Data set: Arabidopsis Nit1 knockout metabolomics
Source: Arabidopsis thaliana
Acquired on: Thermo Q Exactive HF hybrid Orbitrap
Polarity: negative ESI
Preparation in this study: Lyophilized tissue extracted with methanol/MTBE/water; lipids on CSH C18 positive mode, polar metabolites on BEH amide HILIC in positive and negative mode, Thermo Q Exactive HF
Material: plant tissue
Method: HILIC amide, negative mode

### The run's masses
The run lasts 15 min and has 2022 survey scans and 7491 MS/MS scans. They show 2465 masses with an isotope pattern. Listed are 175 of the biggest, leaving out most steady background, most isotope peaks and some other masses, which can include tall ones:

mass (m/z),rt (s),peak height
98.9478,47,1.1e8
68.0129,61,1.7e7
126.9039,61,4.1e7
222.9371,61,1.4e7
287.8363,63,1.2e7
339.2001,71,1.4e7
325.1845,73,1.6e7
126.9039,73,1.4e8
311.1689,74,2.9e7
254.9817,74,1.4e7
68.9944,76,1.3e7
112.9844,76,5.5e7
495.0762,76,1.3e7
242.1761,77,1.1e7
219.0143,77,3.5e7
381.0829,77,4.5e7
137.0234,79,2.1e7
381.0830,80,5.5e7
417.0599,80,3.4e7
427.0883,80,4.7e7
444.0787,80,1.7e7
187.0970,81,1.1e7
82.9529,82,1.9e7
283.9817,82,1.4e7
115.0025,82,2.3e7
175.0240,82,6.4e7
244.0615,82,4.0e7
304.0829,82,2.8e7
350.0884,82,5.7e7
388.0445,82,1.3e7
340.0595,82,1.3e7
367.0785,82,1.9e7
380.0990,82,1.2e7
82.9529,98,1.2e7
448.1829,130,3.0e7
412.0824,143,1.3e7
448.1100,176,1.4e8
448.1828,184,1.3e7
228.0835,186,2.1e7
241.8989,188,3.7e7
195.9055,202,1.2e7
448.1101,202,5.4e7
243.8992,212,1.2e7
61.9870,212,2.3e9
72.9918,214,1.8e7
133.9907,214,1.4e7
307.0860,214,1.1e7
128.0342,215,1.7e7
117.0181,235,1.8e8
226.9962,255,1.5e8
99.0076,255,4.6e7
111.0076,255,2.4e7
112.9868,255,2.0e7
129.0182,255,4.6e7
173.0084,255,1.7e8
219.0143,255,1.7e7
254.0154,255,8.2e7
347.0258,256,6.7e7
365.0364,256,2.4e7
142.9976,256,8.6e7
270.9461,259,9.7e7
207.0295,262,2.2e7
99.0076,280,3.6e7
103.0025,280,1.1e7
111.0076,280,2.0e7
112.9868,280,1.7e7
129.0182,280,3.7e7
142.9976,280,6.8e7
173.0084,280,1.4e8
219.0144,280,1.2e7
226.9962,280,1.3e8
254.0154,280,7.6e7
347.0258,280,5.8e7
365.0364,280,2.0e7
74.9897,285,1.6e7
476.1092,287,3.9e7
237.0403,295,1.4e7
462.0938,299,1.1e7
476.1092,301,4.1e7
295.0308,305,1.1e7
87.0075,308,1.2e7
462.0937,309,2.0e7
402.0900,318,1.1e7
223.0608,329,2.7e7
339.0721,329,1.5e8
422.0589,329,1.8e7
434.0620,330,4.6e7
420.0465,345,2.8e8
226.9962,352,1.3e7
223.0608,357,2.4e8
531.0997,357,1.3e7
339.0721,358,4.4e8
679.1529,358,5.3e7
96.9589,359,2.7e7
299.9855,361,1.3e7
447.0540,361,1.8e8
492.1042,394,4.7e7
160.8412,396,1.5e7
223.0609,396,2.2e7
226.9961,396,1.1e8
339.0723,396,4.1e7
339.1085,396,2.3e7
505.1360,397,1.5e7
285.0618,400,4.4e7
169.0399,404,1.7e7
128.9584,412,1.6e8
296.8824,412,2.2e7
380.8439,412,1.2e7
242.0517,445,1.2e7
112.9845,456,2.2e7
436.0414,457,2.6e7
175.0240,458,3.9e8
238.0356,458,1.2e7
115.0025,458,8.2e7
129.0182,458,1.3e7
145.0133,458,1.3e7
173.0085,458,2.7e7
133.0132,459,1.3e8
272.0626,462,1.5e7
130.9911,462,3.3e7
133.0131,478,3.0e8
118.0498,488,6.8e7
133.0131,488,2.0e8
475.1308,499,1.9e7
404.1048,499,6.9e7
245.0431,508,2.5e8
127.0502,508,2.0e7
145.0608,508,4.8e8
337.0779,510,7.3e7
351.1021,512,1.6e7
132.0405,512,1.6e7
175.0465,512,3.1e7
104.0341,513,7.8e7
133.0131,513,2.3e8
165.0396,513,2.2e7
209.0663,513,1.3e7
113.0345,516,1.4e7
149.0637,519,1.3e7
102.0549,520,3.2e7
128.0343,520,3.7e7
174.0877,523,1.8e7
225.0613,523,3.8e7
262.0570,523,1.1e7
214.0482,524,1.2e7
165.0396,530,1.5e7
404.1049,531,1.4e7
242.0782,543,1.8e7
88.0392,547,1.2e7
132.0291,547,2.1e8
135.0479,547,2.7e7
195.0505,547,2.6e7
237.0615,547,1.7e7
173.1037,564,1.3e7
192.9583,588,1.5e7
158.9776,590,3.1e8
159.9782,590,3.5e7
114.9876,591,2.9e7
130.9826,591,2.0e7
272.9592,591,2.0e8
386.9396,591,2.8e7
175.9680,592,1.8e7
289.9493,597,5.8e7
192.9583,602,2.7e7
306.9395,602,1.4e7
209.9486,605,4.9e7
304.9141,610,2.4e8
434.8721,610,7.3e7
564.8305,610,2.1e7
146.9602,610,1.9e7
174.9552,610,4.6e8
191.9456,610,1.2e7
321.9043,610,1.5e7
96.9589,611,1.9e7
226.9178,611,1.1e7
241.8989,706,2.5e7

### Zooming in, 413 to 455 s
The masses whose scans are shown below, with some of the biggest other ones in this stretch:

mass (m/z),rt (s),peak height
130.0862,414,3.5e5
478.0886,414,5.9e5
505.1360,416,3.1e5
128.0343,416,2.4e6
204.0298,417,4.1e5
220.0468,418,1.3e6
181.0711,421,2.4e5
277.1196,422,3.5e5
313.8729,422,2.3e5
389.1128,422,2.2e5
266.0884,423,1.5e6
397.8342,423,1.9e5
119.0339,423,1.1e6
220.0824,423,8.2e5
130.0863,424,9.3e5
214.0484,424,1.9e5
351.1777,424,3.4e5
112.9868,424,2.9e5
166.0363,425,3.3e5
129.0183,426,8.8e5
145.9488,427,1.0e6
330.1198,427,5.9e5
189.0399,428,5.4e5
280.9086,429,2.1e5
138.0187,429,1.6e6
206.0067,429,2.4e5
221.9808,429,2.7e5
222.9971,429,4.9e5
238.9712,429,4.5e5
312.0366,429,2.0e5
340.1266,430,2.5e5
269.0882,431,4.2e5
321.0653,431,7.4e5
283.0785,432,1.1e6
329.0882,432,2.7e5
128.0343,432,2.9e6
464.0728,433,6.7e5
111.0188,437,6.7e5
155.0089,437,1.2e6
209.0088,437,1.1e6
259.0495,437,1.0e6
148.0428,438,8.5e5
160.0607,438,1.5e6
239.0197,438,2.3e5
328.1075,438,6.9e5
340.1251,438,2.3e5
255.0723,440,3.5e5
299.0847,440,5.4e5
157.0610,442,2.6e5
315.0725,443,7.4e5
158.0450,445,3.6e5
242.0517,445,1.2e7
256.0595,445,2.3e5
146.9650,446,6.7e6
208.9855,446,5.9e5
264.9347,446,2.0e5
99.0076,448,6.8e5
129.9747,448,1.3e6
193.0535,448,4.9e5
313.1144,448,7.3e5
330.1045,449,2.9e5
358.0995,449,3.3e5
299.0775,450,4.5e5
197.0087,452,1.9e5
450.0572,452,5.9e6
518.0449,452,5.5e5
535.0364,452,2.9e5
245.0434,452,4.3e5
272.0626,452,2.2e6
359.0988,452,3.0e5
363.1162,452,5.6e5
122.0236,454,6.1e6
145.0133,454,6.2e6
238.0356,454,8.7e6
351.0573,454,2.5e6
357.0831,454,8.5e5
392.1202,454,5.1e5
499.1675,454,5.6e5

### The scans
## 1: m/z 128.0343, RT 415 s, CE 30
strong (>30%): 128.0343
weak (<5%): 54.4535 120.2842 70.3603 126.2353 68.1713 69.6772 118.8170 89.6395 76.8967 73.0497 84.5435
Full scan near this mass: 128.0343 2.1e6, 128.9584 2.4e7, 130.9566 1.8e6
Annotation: Ion formula probably C5H6NO3-. This scan alone may not settle the call.

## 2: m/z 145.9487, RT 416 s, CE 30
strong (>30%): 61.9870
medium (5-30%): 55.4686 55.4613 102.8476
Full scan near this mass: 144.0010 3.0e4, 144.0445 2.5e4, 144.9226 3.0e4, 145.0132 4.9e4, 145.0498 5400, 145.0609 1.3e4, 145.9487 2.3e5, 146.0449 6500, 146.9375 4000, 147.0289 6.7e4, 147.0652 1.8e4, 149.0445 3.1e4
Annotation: Likely inorganic or metal-containing ion. This scan alone may not settle the call. Confidence 0.76.

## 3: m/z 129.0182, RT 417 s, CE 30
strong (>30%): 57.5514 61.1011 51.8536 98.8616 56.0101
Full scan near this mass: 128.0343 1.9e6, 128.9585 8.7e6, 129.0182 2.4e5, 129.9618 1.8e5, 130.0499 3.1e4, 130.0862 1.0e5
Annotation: Ion formula C5H5O4-; adduct and structure open. This scan alone may not settle the call. Some main peaks are unassigned, so the spectrum may be mixed. The spectrum may be mixed.

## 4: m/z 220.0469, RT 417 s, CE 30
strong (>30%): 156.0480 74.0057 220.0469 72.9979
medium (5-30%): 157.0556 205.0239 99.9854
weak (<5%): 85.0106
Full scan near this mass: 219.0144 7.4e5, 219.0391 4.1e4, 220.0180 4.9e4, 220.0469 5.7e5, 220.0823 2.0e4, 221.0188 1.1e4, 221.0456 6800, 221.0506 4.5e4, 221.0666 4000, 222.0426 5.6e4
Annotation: Ion formula probably C8H14NO2S2-. Confidence 0.60.
Annotated peaks: m/z 220.0469 C8H14NO2S2- precursor; m/z 156.0480 C7H10NOS-; m/z 99.9854 C3H2NOS-; m/z 74.0057 C2H4NS-

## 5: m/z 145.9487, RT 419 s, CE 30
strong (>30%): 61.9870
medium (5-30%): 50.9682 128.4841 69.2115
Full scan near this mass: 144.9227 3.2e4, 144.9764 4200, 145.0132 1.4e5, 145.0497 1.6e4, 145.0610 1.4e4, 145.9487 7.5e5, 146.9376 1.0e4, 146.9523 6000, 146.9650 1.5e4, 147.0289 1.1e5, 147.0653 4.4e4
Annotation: Likely inorganic or metal-containing ion. This scan alone may not settle the call. Confidence 0.74.

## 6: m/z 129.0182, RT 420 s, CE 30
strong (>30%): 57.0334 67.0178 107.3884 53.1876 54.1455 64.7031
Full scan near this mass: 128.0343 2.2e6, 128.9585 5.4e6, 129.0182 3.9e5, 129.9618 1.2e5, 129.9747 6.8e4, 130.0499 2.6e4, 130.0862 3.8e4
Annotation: Ion formula C5H5O4-; adduct and structure open. The spectrum may be mixed.

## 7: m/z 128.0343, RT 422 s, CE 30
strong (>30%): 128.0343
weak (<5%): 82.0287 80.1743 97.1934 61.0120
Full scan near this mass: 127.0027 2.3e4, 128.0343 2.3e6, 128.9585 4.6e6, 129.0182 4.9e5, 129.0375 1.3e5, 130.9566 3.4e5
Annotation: Ion formula probably C5H6NO3-. This scan alone may not settle the call.

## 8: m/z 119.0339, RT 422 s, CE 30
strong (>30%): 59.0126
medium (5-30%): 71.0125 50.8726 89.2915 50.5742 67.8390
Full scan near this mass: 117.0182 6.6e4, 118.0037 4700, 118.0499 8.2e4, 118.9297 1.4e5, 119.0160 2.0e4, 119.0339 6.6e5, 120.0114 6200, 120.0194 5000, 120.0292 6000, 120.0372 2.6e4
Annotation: Ion formula C4H7O4-; adduct and structure open. Confidence 0.92.
Annotated peaks: m/z 71.0125 C3H3O2-; m/z 59.0126 C2H3O2-

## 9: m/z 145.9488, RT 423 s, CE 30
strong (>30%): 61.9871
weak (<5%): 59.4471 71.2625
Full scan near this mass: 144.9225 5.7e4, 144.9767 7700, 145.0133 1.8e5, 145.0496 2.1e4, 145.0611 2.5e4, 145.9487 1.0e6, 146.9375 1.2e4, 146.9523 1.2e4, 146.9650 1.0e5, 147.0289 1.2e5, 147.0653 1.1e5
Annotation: Likely inorganic or metal-containing ion. This scan alone may not settle the call. Confidence 0.70.

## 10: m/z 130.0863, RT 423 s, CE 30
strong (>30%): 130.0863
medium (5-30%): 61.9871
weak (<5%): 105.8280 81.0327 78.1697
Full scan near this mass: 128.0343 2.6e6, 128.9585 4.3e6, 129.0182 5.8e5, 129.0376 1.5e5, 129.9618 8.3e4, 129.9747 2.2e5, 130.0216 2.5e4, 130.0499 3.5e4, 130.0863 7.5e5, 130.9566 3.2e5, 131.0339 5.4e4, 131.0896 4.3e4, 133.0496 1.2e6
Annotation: Ion formula C6H12NO2-; adduct and structure open. This scan alone may not settle the call.

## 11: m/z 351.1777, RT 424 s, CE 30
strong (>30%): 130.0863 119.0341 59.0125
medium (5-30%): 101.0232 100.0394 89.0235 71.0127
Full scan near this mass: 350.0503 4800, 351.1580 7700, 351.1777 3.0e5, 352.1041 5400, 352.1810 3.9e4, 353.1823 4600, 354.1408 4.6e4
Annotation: Ion formula probably C14H27N2O8-. Confidence 0.52.
Annotated peaks: m/z 130.0863 C6H12NO2-; m/z 119.0341 C4H7O4-; m/z 101.0232 C4H5O3-; m/z 100.0394 C4H6NO2-; m/z 89.0235 C3H5O3-; m/z 71.0127 C3H3O2-; m/z 59.0125 C2H3O2-

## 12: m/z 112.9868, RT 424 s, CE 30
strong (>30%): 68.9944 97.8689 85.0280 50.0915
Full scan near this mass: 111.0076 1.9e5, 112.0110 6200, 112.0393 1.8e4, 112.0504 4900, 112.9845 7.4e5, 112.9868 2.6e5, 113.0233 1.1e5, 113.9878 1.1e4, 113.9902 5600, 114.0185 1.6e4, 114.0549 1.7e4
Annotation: Ion formula probably C4HO4-. May be an in-source fragment. Some main peaks are unassigned, so the spectrum may be mixed.

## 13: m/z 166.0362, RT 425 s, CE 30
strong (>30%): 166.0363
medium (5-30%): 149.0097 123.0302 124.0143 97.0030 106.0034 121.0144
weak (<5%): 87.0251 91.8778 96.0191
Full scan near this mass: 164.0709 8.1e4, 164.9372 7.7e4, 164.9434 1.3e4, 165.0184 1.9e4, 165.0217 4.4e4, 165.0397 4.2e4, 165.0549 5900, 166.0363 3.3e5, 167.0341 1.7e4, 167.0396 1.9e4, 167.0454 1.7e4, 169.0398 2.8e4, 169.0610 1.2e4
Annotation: Likely formula C5H5N5O2 ([M-H]-, ion C5H4N5O2-). Confidence 0.88.
Candidates for C5H5N5O2 [M-H]-, with the chance of each: 0.29 8-Hydroxy-guanine, Nc1nc(=O)c2[nH]c(=O)[nH]c2[nH]1; 0.12 2,8-Dihydroxyadenine, Nc1nc(O)nc2nc(O)[nH]c12; 0.07 7-Hydroxyguanine, Nc1nc(=O)c2c(ncn2O)[nH]1; 0.52 none of these
Annotated peaks: m/z 166.0363 C5H4N5O2- precursor; m/z 124.0143 C4H2N3O2-; m/z 123.0302 C4H3N4O-; m/z 121.0144 C4HN4O-; m/z 106.0034 C4N3O-; m/z 97.0030 C3HN2O2-; m/z 96.0191 C3H2N3O-

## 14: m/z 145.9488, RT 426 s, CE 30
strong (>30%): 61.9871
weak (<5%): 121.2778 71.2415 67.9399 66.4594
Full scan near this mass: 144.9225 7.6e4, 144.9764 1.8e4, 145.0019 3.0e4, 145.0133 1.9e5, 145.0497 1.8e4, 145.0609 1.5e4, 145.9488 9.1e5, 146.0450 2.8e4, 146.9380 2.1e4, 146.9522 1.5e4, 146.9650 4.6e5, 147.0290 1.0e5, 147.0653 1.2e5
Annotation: Likely inorganic or metal-containing ion. This scan alone may not settle the call. Confidence 0.71.

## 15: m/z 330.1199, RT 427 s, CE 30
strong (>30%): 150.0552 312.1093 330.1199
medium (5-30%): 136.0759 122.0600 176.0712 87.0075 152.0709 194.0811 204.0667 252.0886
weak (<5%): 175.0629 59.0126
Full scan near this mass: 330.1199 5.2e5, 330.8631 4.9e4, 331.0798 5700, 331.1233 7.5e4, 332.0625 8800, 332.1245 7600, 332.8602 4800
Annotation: Losses from the precursor: C6H12O6 to 150.0552.

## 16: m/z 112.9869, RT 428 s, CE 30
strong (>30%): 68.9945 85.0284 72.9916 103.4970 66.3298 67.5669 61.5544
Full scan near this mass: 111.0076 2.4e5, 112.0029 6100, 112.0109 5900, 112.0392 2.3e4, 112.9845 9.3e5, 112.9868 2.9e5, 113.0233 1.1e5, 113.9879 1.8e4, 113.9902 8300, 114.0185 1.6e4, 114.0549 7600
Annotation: Ion formula C4HO4-; adduct and structure open. May be an in-source fragment. Some main peaks are unassigned, so the spectrum may be mixed.

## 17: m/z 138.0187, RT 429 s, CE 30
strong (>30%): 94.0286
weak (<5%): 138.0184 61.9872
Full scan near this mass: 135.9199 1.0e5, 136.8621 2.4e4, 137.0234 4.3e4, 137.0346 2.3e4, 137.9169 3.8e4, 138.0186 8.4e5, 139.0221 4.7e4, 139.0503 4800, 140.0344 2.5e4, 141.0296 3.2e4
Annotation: Ion formula probably C6H4NO3-. This scan alone may not settle the call. Confidence 0.77.
Candidates for C6H5NO3 [M-H]-, with the chance of each: 0.20 6-hydroxynicotinate, O=C(O)c1ccc(=O)[nH]c1; 0.80 none of these
Annotated peaks: m/z 138.0184 C6H4NO3- precursor; m/z 94.0286 C5H4NO-

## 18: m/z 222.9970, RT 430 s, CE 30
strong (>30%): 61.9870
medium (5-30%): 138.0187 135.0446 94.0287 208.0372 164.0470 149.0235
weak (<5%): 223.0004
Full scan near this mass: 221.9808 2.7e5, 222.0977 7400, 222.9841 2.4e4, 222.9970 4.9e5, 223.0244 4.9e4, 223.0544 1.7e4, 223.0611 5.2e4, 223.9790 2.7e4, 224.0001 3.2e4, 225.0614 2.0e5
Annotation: Ion formula probably C6H4N2NaO6-. This ion alone may not settle the call. Confidence 0.77.

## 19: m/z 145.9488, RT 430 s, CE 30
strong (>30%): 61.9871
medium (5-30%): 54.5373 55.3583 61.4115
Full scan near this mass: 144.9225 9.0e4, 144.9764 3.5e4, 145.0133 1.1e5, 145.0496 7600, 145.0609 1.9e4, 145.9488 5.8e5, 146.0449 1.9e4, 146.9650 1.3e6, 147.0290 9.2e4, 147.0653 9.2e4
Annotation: Likely inorganic or metal-containing ion. This scan alone may not settle the call. Confidence 0.60.

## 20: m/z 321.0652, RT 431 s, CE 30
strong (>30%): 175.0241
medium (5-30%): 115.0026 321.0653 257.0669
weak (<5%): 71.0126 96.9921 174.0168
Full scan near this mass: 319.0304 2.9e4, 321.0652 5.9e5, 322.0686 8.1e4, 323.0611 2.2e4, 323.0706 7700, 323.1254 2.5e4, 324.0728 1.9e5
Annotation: Candidate ion formulas, none certain: C12H17O8S-, score 0.85. Top candidate: [M-H]- of C12H18O8S. Under C12H17O8S-: fragment formulas: 175.0241 C6H7O6-, 115.0026 C4H3O4-, 96.9921 C4HO3-, 71.0126 C3H3O2-.

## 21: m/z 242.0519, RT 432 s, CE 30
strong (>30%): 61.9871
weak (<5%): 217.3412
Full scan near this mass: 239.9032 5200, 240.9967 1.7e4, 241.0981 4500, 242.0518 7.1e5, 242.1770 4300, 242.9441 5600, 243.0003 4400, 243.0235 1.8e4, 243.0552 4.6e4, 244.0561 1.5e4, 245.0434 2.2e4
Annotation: Ion formula probably C6H12NO9-. This scan alone may not settle the call. Confidence 0.74.

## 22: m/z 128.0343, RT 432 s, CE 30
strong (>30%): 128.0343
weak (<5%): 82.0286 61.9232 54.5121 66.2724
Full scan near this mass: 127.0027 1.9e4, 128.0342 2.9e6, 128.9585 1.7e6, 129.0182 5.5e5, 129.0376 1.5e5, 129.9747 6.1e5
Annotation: Ion formula C5H6NO3-; adduct and structure open. This scan alone may not settle the call.

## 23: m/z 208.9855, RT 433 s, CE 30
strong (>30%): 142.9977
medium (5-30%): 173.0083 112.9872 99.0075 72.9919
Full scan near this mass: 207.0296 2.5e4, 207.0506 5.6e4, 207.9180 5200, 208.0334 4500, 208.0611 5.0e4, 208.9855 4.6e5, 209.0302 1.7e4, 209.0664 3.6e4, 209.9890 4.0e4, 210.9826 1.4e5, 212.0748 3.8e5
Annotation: [M+Cl]- of C6H6O6; a weak lead is Dehydroascorbic acid, O=C1OC(C(O)CO)C(=O)C1=O or something close to it. Confidence 0.56.
Candidates for C6H6O6 [M+Cl]-, with the chance of each: 0.40 Dehydroascorbic acid, O=C1OC(C(O)CO)C(=O)C1=O; 0.60 none of these
Annotated peaks: m/z 173.0083 C6H5O6-; m/z 142.9977 C5H3O5-; m/z 112.9872 C4HO4-; m/z 99.0075 C4H3O3-; m/z 72.9919 C2HO3-

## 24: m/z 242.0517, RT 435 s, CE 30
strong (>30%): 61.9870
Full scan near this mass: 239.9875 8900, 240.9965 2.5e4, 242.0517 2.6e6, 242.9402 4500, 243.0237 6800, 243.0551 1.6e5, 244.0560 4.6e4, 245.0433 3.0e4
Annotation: Ion formula probably C6H12NO9-. This scan alone may not settle the call. Confidence 0.74.

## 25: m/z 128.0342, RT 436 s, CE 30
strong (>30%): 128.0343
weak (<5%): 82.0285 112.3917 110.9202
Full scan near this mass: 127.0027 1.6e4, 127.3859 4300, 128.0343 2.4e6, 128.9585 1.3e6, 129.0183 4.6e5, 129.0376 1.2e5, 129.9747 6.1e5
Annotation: Ion formula C5H6NO3-; adduct and structure open. This scan alone may not settle the call. Confidence 0.98.
Annotated peaks: m/z 128.0343 C5H6NO3- precursor; m/z 82.0285 C4H4NO-

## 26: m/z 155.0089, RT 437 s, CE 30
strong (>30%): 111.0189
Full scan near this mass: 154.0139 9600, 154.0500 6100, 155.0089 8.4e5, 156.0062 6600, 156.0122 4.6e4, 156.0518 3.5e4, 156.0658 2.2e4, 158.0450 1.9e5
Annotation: Tentatively Orotic acid, O=C(O)c1cc(O)nc(O)n1 (C5H4N2O4, [M-H]-). This scan alone may not settle the call. Confidence 0.53.
Candidates for C5H4N2O4 [M-H]-, with the chance of each: 0.53 Orotic acid, O=C(O)c1cc(O)nc(O)n1; 0.47 none of these
Annotated peaks: m/z 111.0189 C4H3N2O2-

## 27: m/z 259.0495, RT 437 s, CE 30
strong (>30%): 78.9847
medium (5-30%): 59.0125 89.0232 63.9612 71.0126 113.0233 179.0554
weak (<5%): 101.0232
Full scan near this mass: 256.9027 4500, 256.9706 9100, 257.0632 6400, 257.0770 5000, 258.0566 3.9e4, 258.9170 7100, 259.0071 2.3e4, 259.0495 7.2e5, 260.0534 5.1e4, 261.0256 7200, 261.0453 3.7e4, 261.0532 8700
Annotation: Tentatively 1-methylsulfonylhexane-1,2,3,4,5,6-hexol, CS(=O)(=O)C(O)C(O)C(O)C(O)C(O)CO (C7H16O8S, [M-H]-). Confidence 0.68.
Candidates for C7H16O8S [M-H]-, with the chance of each: 0.68 1-methylsulfonylhexane-1,2,3,4,5,6-hexol, CS(=O)(=O)C(O)C(O)C(O)C(O)C(O)CO; 0.32 none of these
Annotated peaks: m/z 179.0554 C6H11O6-; m/z 113.0233 C5H5O3-; m/z 101.0232 C4H5O3-; m/z 89.0232 C3H5O3-; m/z 78.9847 CH3O2S-; m/z 71.0126 C3H3O2-; m/z 59.0125 C2H3O2-

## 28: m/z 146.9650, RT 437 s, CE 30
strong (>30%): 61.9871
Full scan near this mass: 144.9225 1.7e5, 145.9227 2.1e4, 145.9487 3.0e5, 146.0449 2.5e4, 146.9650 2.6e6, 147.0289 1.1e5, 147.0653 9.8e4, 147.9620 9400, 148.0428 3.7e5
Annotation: Likely inorganic or metal-containing ion. This scan alone may not settle the call. Confidence 0.77.

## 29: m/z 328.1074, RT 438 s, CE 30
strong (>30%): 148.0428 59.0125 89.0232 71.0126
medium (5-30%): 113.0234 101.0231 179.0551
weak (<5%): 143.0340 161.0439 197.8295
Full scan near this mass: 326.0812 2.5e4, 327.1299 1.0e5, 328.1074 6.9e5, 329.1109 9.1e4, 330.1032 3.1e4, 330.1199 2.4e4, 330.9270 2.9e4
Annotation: Candidate ion formulas, none certain: C11H22NO8S-, score 0.42; C11H24NO6P2-, score 0.19. Losses from the precursor: C6H12O6 to 148.0428.

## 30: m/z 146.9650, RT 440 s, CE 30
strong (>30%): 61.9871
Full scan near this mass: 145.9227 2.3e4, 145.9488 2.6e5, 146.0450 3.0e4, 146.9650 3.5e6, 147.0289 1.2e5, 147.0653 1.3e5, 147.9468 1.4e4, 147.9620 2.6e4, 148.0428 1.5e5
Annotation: Likely inorganic or metal-containing ion. This scan alone may not settle the call. Confidence 0.76.

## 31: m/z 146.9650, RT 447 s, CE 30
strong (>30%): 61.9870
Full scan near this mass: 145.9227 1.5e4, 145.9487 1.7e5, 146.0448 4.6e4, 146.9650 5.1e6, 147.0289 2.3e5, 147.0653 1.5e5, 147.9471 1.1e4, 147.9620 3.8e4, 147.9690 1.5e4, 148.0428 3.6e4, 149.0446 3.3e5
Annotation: Likely inorganic or metal-containing ion. This scan alone may not settle the call. Confidence 0.78.

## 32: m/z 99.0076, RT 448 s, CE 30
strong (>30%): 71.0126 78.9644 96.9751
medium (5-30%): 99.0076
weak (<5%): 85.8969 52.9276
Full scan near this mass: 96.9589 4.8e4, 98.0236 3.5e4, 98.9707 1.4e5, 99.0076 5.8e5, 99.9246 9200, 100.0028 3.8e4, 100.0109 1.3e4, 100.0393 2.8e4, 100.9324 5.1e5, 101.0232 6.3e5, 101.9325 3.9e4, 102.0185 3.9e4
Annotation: Ion formula C4H3O3-; adduct and structure open.

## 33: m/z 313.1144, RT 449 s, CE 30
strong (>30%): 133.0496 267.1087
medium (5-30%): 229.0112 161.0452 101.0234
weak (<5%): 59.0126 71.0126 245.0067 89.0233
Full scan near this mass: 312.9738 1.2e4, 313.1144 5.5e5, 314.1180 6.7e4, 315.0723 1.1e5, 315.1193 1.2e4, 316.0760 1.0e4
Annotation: Ion formula probably C11H21O10-. Confidence 0.81.
Annotated peaks: m/z 161.0452 C6H9O5-; m/z 133.0496 C5H9O4-; m/z 101.0234 C4H5O3-; m/z 59.0126 C2H3O2-

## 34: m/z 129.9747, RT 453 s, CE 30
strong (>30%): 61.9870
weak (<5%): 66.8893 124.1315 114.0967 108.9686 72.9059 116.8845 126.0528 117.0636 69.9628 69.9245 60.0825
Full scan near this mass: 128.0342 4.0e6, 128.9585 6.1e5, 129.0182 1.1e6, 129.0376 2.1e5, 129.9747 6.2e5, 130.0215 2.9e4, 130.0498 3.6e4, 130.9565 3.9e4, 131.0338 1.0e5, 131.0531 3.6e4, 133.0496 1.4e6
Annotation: Likely inorganic or metal-containing ion. Confidence 0.65.

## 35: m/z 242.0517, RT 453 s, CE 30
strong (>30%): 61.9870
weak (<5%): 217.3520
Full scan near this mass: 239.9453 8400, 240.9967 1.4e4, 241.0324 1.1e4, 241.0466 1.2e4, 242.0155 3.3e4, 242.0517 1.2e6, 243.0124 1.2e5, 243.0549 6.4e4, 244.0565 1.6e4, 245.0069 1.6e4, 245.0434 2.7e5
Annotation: Ion formula probably C6H12NO9-. Confidence 0.55.

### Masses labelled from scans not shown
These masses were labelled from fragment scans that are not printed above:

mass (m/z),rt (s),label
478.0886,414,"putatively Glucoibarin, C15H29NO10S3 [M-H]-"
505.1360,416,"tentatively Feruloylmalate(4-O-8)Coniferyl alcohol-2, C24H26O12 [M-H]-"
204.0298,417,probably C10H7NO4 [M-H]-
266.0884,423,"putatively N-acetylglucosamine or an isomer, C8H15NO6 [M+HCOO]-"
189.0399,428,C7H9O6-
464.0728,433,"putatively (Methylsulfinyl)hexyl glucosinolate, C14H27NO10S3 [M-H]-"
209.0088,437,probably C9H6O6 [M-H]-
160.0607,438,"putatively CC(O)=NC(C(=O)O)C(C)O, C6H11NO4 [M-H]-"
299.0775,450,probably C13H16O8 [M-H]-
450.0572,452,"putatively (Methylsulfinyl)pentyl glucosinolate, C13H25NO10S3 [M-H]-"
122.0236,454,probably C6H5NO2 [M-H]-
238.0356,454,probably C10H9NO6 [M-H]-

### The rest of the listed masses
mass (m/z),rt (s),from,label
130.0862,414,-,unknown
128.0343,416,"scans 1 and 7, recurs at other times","tentatively C5H6NO3- (perhaps background, or a peak's tail)"
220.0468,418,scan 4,tentatively C8H14NO2S2-
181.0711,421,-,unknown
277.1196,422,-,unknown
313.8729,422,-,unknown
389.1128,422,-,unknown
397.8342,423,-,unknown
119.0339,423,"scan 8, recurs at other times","C4H7O4- (perhaps background, or a peak's tail)"
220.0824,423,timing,probably [M-H]- of the molecule that gives 266.0884 (putatively N-acetylglucosamine or an isomer)
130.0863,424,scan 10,probably C6H12NO2-
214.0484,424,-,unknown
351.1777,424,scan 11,tentatively C14H27N2O8-
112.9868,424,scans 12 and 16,tentatively C4HO4- (the spectrum may be mixed)
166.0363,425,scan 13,probably C5H5N5O2 [M-H]-
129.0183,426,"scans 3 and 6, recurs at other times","probably C5H5O4- (the spectrum may be mixed) (perhaps background, or a peak's tail)"
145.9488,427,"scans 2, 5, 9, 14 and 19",probably an inorganic or metal-containing ion
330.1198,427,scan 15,unknown
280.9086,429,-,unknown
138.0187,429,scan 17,tentatively C6H4NO3-
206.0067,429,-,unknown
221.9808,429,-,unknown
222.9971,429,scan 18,tentatively C6H4N2NaO6-
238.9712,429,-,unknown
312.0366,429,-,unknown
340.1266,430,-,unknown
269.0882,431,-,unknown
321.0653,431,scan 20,unknown
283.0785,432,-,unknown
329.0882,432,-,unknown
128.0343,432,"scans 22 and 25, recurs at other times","probably C5H6NO3- (perhaps background, or a peak's tail)"
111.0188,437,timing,probably an in-source fragment of the molecule that gives 155.0089 (tentatively Orotic acid)
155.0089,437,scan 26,"tentatively Orotic acid, C5H4N2O4 [M-H]-"
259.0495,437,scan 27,"tentatively 1-methylsulfonylhexane-1,2,3,4,5,6-hexol, C7H16O8S [M-H]-"
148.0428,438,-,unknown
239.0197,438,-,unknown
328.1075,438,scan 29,unknown
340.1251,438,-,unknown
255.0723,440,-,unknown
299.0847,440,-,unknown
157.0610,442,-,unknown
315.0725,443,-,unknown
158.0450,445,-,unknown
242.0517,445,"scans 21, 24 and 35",tentatively C6H12NO9-
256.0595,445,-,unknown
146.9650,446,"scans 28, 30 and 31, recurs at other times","probably an inorganic or metal-containing ion (perhaps background, or a peak's tail)"
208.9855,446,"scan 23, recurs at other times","tentatively Dehydroascorbic acid or an isomer, C6H6O6 [M+Cl]- (perhaps background, or a peak's tail)"
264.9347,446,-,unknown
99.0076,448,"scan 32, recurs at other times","probably C4H3O3- (perhaps background, or a peak's tail)"
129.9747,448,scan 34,probably an inorganic or metal-containing ion
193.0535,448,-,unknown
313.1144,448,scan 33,tentatively C11H21O10-
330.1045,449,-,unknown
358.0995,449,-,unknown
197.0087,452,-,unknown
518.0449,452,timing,probably [M-H+HCOONa]- of the molecule that gives 450.0572 (putatively (Methylsulfinyl)pentyl glucosinolate)
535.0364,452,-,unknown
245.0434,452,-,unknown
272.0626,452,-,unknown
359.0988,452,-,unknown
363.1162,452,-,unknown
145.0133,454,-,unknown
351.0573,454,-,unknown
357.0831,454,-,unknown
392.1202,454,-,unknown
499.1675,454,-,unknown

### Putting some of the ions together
- At 423 s, 2 masses probably come from one molecule, putatively N-acetylglucosamine or an isomer (C8H15NO6): 266.0884 [M+HCOO]- and 220.0824 [M-H]-.
- At 437 s, 2 masses probably come from one molecule, tentatively Orotic acid (C5H4N2O4): 155.0089 [M-H]- and 111.0188 fragment.
- At 452 s, 2 masses probably come from one molecule, putatively (Methylsulfinyl)pentyl glucosinolate (C13H25NO10S3): 450.0572 [M-H]- and 518.0449 [M-H+HCOONa]-.